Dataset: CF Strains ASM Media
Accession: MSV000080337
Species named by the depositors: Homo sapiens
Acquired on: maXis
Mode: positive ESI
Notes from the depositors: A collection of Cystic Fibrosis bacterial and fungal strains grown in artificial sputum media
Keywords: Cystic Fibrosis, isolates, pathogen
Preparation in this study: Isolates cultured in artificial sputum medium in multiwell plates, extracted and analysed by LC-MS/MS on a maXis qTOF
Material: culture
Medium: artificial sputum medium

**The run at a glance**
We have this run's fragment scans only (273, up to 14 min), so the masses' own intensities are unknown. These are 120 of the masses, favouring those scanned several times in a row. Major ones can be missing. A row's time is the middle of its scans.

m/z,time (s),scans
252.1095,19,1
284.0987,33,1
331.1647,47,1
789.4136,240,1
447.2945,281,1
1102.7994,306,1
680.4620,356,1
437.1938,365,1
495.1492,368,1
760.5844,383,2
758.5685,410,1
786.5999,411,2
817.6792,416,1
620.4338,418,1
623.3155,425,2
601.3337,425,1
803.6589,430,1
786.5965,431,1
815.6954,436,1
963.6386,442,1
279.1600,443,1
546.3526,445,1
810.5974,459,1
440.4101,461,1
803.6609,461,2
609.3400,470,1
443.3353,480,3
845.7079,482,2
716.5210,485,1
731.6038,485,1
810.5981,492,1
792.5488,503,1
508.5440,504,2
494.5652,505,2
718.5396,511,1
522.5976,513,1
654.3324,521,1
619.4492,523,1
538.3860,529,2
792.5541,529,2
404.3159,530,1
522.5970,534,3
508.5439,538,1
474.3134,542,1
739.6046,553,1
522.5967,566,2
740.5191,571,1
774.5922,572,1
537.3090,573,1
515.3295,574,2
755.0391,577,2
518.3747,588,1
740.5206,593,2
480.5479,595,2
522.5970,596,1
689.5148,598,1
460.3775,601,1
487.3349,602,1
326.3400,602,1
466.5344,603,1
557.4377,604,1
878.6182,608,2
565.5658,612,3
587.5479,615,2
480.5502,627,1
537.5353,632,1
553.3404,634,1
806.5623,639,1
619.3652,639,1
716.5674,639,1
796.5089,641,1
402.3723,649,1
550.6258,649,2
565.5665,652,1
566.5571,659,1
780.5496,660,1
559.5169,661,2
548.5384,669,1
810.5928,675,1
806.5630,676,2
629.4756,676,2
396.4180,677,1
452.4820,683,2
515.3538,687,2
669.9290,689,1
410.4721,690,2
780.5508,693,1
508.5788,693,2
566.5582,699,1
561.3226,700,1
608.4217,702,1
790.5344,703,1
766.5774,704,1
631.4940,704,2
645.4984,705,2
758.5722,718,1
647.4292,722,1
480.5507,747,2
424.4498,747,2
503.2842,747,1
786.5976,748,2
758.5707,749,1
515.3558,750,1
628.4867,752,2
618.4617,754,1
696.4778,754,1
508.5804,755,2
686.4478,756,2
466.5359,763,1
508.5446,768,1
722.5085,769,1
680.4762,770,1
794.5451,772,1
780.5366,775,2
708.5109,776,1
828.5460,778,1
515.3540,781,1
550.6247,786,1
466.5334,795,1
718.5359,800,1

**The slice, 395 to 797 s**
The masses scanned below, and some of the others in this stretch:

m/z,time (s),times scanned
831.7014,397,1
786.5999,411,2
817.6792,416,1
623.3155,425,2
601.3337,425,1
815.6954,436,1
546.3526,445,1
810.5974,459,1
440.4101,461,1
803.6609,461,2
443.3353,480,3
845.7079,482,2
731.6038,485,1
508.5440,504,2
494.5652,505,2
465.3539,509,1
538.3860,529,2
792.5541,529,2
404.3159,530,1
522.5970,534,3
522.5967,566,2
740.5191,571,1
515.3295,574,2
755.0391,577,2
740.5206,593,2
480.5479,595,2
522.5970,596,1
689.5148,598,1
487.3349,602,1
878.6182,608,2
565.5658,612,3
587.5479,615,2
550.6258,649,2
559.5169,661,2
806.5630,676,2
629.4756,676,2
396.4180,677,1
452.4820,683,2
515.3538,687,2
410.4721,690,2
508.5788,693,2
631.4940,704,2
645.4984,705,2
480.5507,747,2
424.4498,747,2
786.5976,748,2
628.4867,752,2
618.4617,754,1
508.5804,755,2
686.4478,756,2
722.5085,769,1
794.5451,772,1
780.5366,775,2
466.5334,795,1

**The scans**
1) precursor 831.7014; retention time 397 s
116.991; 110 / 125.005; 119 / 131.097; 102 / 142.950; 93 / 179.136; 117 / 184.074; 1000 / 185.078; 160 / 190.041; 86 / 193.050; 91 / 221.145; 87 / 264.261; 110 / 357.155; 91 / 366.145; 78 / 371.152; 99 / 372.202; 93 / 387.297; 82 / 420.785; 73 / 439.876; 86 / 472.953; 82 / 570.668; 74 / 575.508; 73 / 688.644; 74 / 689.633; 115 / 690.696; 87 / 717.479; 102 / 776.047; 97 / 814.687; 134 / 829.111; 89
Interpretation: A weak lead: SM 42:1;O3, C47H95N2O7P, [M+H]+. A better scan would help confirm this.
Fragment ions: m/z 193.050 C10H9O4+

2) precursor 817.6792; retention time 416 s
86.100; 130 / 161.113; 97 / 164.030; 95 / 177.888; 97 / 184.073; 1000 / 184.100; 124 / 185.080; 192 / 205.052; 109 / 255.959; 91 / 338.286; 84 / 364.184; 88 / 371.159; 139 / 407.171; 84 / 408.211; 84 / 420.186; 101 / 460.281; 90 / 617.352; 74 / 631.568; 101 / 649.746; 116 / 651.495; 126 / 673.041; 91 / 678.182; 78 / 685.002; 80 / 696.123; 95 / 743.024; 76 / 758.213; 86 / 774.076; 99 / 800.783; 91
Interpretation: Likely the lipid PC O-38:2 (C46H90NO7P, [M+NH4]+).
Fragment ions: m/z 338.286 C24H36N+ | m/z 185.080 C9H13O4+ | m/z 184.073 C5H15NO4P+

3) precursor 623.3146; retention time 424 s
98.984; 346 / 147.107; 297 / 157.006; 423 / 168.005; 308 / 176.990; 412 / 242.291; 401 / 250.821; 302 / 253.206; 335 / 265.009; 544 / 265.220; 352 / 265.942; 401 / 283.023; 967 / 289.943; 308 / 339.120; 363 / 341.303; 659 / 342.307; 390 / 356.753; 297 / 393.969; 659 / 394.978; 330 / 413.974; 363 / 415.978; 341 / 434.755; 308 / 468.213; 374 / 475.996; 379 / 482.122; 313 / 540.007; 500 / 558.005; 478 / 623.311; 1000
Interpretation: Best ion formula, uncertain: C27H53NaO12P+. Another ion of the same compound would help confirm this.

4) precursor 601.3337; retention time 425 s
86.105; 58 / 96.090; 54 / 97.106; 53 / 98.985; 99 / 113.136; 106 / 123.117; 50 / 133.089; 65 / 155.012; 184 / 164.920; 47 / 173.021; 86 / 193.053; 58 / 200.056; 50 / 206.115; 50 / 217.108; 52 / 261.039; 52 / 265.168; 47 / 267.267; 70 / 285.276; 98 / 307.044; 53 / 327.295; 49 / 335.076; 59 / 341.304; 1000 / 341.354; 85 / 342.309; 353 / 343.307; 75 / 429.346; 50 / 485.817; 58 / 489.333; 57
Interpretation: Likely the lipid LPI 18:0 (C27H53O12P, [M+H]+).
Fragment ions: m/z 489.333 C26H50O6P+ | m/z 341.304 C21H41O3+ | m/z 335.076 C9H20O11P+ | m/z 267.267 C18H35O+ | m/z 217.108 C10H17O5+ | m/z 173.021 C3H10O6P+ | m/z 123.117 C9H15+ | m/z 98.985 H4O4P+

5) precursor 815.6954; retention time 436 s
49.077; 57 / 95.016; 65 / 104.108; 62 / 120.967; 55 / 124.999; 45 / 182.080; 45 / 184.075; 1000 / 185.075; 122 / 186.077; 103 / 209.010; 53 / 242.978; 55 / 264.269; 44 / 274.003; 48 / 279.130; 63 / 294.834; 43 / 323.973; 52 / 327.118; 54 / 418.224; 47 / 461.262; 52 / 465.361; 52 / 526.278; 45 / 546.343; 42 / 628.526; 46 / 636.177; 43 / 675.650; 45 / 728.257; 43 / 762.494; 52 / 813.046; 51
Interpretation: Likely the lipid SM 42:1;O2 (C47H95N2O6P, [M+H]+).
Fragment ions: m/z 675.650 C40H88N2O3P+ | m/z 264.269 C18H34N+ | m/z 182.080 C9H12NO3+ | m/z 120.967 C2H2O4P+ | m/z 104.108 C5H14NO+

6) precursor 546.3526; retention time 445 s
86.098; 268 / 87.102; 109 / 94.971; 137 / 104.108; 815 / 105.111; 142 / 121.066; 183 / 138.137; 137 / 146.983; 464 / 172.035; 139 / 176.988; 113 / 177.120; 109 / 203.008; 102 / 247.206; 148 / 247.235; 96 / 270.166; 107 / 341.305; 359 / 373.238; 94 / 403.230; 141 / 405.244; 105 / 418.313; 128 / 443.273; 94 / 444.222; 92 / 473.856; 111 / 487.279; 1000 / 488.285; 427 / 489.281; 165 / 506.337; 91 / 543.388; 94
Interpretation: Likely the lipid LPC 18:0 (C26H54NO7P, [M+Na]+).
Fragment ions: m/z 487.279 C23H45NaO7P+ | m/z 373.238 C16H38O7P+ | m/z 341.305 C21H41O3+ | m/z 270.166 C12H25NNaO4+ | m/z 247.206 C17H27O+ | m/z 203.008 C5H9NaO5P+ | m/z 121.066 C8H9O+ | m/z 104.108 C5H14NO+ | m/z 86.098 C5H12N+

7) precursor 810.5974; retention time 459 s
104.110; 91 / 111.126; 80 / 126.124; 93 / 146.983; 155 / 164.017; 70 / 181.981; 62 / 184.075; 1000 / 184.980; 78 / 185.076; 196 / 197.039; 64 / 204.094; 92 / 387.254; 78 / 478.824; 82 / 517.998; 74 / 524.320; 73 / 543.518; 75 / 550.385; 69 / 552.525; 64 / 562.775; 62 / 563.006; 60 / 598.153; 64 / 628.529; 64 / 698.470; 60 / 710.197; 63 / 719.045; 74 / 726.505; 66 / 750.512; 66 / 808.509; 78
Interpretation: C46H85NO8P+; most likely C46H84NO8P as [M+H]+. No structure assigned. Likely class: Glycerophospholipids.
Fragment ions: m/z 726.505 C40H73NO8P+ | m/z 698.470 C38H69NO8P+ | m/z 628.529 C40H70NO4+ | m/z 550.385 C28H57NO7P+ | m/z 543.518 C37H67O2+ | m/z 146.983 C4H4O4P+

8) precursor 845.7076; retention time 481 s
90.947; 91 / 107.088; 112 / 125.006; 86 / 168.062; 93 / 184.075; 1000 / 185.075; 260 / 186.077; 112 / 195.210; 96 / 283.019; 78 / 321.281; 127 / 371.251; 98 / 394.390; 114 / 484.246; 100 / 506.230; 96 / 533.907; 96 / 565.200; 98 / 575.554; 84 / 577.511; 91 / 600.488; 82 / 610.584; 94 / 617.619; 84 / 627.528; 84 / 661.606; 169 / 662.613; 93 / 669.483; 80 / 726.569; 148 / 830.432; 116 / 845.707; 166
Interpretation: A weak lead: PC O-40:2, C48H94NO7P, [M+NH4]+. A better scan would help confirm this.
Fragment ions: m/z 845.707 C48H98N2O7P+ (precursor) | m/z 321.281 C21H37O2+ | m/z 195.210 C14H27+

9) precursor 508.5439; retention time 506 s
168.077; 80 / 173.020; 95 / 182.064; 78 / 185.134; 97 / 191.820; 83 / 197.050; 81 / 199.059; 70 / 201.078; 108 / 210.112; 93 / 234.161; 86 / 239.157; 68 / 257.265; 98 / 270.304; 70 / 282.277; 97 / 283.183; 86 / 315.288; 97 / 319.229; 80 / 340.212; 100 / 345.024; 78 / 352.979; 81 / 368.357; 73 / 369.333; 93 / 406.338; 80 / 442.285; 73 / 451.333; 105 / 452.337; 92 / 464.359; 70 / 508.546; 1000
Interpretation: Best ion formula, uncertain: C34H70NO+. A better scan would help confirm this.

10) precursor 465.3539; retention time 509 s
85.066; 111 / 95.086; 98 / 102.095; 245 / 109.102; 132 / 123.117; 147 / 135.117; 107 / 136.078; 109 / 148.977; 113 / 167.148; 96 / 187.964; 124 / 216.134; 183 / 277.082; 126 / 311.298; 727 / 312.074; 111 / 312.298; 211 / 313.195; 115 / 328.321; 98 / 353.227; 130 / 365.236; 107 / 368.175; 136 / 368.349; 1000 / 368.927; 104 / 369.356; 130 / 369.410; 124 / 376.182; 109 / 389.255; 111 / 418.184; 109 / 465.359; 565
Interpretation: Fragments with one fitting formula: 135.117 C10H15+, 123.117 C9H15+, 109.102 C8H13+, 95.086 C7H11+. No formula scored well. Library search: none.

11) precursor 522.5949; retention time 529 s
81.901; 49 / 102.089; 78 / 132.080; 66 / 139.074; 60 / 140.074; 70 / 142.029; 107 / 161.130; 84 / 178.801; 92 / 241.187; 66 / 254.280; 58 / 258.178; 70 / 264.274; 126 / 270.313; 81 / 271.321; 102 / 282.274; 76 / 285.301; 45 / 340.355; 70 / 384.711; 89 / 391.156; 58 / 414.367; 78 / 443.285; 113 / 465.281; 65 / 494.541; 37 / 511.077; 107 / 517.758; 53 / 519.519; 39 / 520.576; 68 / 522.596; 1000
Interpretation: Best ion formula, uncertain: C36H76N+. A better scan would help confirm this.

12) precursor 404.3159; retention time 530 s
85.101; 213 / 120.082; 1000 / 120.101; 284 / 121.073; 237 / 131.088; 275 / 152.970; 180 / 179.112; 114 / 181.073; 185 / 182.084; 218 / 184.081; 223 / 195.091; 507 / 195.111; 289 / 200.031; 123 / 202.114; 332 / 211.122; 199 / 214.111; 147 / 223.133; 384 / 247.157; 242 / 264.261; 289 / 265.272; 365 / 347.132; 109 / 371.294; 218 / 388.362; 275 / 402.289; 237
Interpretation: Best ion formula, uncertain: C25H42NO3+.

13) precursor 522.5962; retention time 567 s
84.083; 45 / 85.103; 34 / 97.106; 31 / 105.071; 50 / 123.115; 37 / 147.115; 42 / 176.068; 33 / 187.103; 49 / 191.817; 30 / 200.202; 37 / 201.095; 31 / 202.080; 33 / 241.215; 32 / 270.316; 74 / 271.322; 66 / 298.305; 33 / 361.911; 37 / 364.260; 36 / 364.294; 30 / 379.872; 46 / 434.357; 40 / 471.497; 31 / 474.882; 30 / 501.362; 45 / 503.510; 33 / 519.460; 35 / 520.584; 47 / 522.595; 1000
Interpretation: Best ion formula, uncertain: C36H76N+.

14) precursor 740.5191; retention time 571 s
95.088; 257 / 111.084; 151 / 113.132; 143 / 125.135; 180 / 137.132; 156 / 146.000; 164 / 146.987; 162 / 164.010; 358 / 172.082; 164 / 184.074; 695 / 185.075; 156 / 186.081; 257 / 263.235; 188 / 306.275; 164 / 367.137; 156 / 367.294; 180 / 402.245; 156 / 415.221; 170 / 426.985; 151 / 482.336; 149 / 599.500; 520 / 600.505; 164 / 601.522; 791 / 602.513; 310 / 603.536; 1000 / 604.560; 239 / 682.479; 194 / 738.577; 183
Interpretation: Best ion formula, uncertain: C41H75NO8P+.
Fragment ions: m/z 682.479 C38H69NO7P+ | m/z 603.536 C39H71O4+ | m/z 602.513 C38H68NO4+ | m/z 601.522 C39H69O4+ | m/z 599.500 C39H67O4+ | m/z 402.245 C27H32NO2+ | m/z 263.235 C18H31O+ | m/z 164.010 C4H7NO4P+ | m/z 146.000 C4H5NO3P+ | m/z 137.132 C10H17+ | m/z 113.132 C8H17+

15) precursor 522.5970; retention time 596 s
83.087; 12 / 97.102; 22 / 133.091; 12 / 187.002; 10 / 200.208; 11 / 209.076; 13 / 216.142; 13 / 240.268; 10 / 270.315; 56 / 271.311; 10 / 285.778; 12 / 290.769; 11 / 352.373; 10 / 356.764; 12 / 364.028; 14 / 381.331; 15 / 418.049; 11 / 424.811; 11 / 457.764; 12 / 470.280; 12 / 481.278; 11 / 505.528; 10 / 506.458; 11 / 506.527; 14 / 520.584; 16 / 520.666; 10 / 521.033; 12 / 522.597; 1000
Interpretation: Best ion formula, uncertain: C36H76N+.

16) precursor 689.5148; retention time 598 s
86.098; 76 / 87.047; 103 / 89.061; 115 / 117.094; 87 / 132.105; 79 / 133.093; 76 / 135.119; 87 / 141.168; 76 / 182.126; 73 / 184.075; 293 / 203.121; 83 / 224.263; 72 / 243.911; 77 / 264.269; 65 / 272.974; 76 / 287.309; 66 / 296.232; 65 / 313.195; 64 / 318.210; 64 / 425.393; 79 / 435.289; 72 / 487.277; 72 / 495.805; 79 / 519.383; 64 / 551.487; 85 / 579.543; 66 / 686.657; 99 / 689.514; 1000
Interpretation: Fragments with one fitting formula: 89.061 C4H9O2+, 86.098 C5H12N+. Often a marker: 89.061 (polyethylene glycol unit); isomers are possible. No formula scored well. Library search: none.

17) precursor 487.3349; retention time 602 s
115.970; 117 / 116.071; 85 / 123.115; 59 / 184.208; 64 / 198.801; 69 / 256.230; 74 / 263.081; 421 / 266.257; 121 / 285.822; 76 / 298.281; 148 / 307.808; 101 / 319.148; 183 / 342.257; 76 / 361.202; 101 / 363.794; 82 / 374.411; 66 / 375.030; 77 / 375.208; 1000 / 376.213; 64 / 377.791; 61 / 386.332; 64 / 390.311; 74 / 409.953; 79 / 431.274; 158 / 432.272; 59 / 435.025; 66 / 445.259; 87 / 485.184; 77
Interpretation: Neutral losses: C4H8 to 431.274. Fragments with one fitting formula: 116.071 C5H10NO2+. No formula scored well. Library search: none.

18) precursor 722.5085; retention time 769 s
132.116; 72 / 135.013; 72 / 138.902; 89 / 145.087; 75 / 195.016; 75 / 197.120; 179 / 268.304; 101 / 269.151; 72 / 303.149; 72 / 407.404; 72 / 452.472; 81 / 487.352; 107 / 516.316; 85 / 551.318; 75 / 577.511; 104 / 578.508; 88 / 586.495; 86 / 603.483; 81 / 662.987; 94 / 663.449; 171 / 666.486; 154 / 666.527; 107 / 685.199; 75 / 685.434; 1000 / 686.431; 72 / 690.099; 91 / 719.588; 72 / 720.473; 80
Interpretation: No formula scored well. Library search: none.

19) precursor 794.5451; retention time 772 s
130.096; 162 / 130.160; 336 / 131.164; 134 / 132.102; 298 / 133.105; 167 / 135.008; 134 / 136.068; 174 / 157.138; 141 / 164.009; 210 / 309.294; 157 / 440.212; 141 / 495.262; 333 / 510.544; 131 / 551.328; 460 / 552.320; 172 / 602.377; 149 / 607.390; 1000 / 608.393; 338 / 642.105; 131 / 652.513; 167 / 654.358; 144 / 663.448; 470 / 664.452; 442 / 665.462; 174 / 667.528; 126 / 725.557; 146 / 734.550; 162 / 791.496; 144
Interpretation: Fragments with one fitting formula: 130.160 C8H20N+, 130.096 C5H12N3O+. No formula scored well. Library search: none.

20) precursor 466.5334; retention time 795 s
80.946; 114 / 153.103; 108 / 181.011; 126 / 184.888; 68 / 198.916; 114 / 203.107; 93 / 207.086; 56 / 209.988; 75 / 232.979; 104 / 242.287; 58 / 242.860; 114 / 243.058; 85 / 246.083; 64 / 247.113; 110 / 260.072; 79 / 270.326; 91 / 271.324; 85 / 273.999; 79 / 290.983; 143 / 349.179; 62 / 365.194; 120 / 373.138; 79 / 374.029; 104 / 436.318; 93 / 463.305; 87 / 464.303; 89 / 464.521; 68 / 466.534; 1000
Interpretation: Best ion formula, uncertain: C32H68N+. A better scan would help confirm this. Some main peaks are unassigned, so the spectrum may be mixed.

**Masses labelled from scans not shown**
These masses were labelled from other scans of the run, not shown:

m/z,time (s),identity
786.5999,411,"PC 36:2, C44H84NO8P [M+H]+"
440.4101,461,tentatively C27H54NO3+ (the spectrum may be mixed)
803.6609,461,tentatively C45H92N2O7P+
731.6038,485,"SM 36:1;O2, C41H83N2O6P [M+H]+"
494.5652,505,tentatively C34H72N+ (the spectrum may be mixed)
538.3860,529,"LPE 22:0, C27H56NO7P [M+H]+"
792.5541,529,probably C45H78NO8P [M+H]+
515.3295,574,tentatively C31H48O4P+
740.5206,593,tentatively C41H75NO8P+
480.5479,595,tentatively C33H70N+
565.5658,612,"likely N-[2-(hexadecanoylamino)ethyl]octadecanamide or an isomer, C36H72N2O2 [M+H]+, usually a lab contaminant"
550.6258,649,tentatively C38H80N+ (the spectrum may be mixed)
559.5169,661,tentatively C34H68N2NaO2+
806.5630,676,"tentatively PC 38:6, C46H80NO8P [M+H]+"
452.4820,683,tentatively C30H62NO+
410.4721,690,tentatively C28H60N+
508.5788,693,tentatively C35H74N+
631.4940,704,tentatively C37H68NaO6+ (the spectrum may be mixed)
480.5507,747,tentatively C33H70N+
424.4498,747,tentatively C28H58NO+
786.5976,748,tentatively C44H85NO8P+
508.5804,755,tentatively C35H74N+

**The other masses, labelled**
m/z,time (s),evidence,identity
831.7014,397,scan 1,"tentatively SM 42:1;O3, C47H95N2O7P [M+H]+"
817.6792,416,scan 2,"likely PC O-38:2, C46H90NO7P [M+NH4]+"
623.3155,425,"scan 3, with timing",probably [M+Na]+ of the molecule that gives 601.3337 (likely LPI 18:0)
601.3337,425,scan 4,"likely LPI 18:0, C27H53O12P [M+H]+"
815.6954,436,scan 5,"likely SM 42:1;O2, C47H95N2O6P [M+H]+"
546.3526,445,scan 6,"likely LPC 18:0, C26H54NO7P [M+Na]+"
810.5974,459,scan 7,probably C46H84NO8P [M+H]+
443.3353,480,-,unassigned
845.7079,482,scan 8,"tentatively PC O-40:2, C48H94NO7P [M+NH4]+"
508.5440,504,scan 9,tentatively C34H70NO+
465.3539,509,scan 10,unassigned
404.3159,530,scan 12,tentatively C25H42NO3+
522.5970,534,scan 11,tentatively C36H76N+
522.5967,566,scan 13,tentatively C36H76N+
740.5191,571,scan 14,tentatively C41H75NO8P+
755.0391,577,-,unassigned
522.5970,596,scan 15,tentatively C36H76N+
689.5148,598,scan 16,unassigned
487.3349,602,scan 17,unassigned
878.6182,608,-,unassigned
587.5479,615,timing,"probably [M+Na]+ of the molecule that gives 565.5658 (likely N-[2-(hexadecanoylamino)ethyl]octadecanamide or an isomer), usually a lab contaminant"
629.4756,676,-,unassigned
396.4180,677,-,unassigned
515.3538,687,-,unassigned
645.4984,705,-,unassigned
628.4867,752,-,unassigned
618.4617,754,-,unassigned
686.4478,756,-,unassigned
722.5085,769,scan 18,unassigned
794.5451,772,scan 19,unassigned
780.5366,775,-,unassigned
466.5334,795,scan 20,tentatively C32H68N+ (the spectrum may be mixed)

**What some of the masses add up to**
- At 425 s, 2 masses probably come from one molecule, likely LPI 18:0 (C27H53O12P): 601.3337 [M+H]+ and 623.3155 [M+Na]+.
- At 612 s, 2 masses probably come from one molecule, likely N-[2-(hexadecanoylamino)ethyl]octadecanamide or an isomer (C36H72N2O2), usually a lab contaminant: 565.5658 [M+H]+ and 587.5479 [M+Na]+.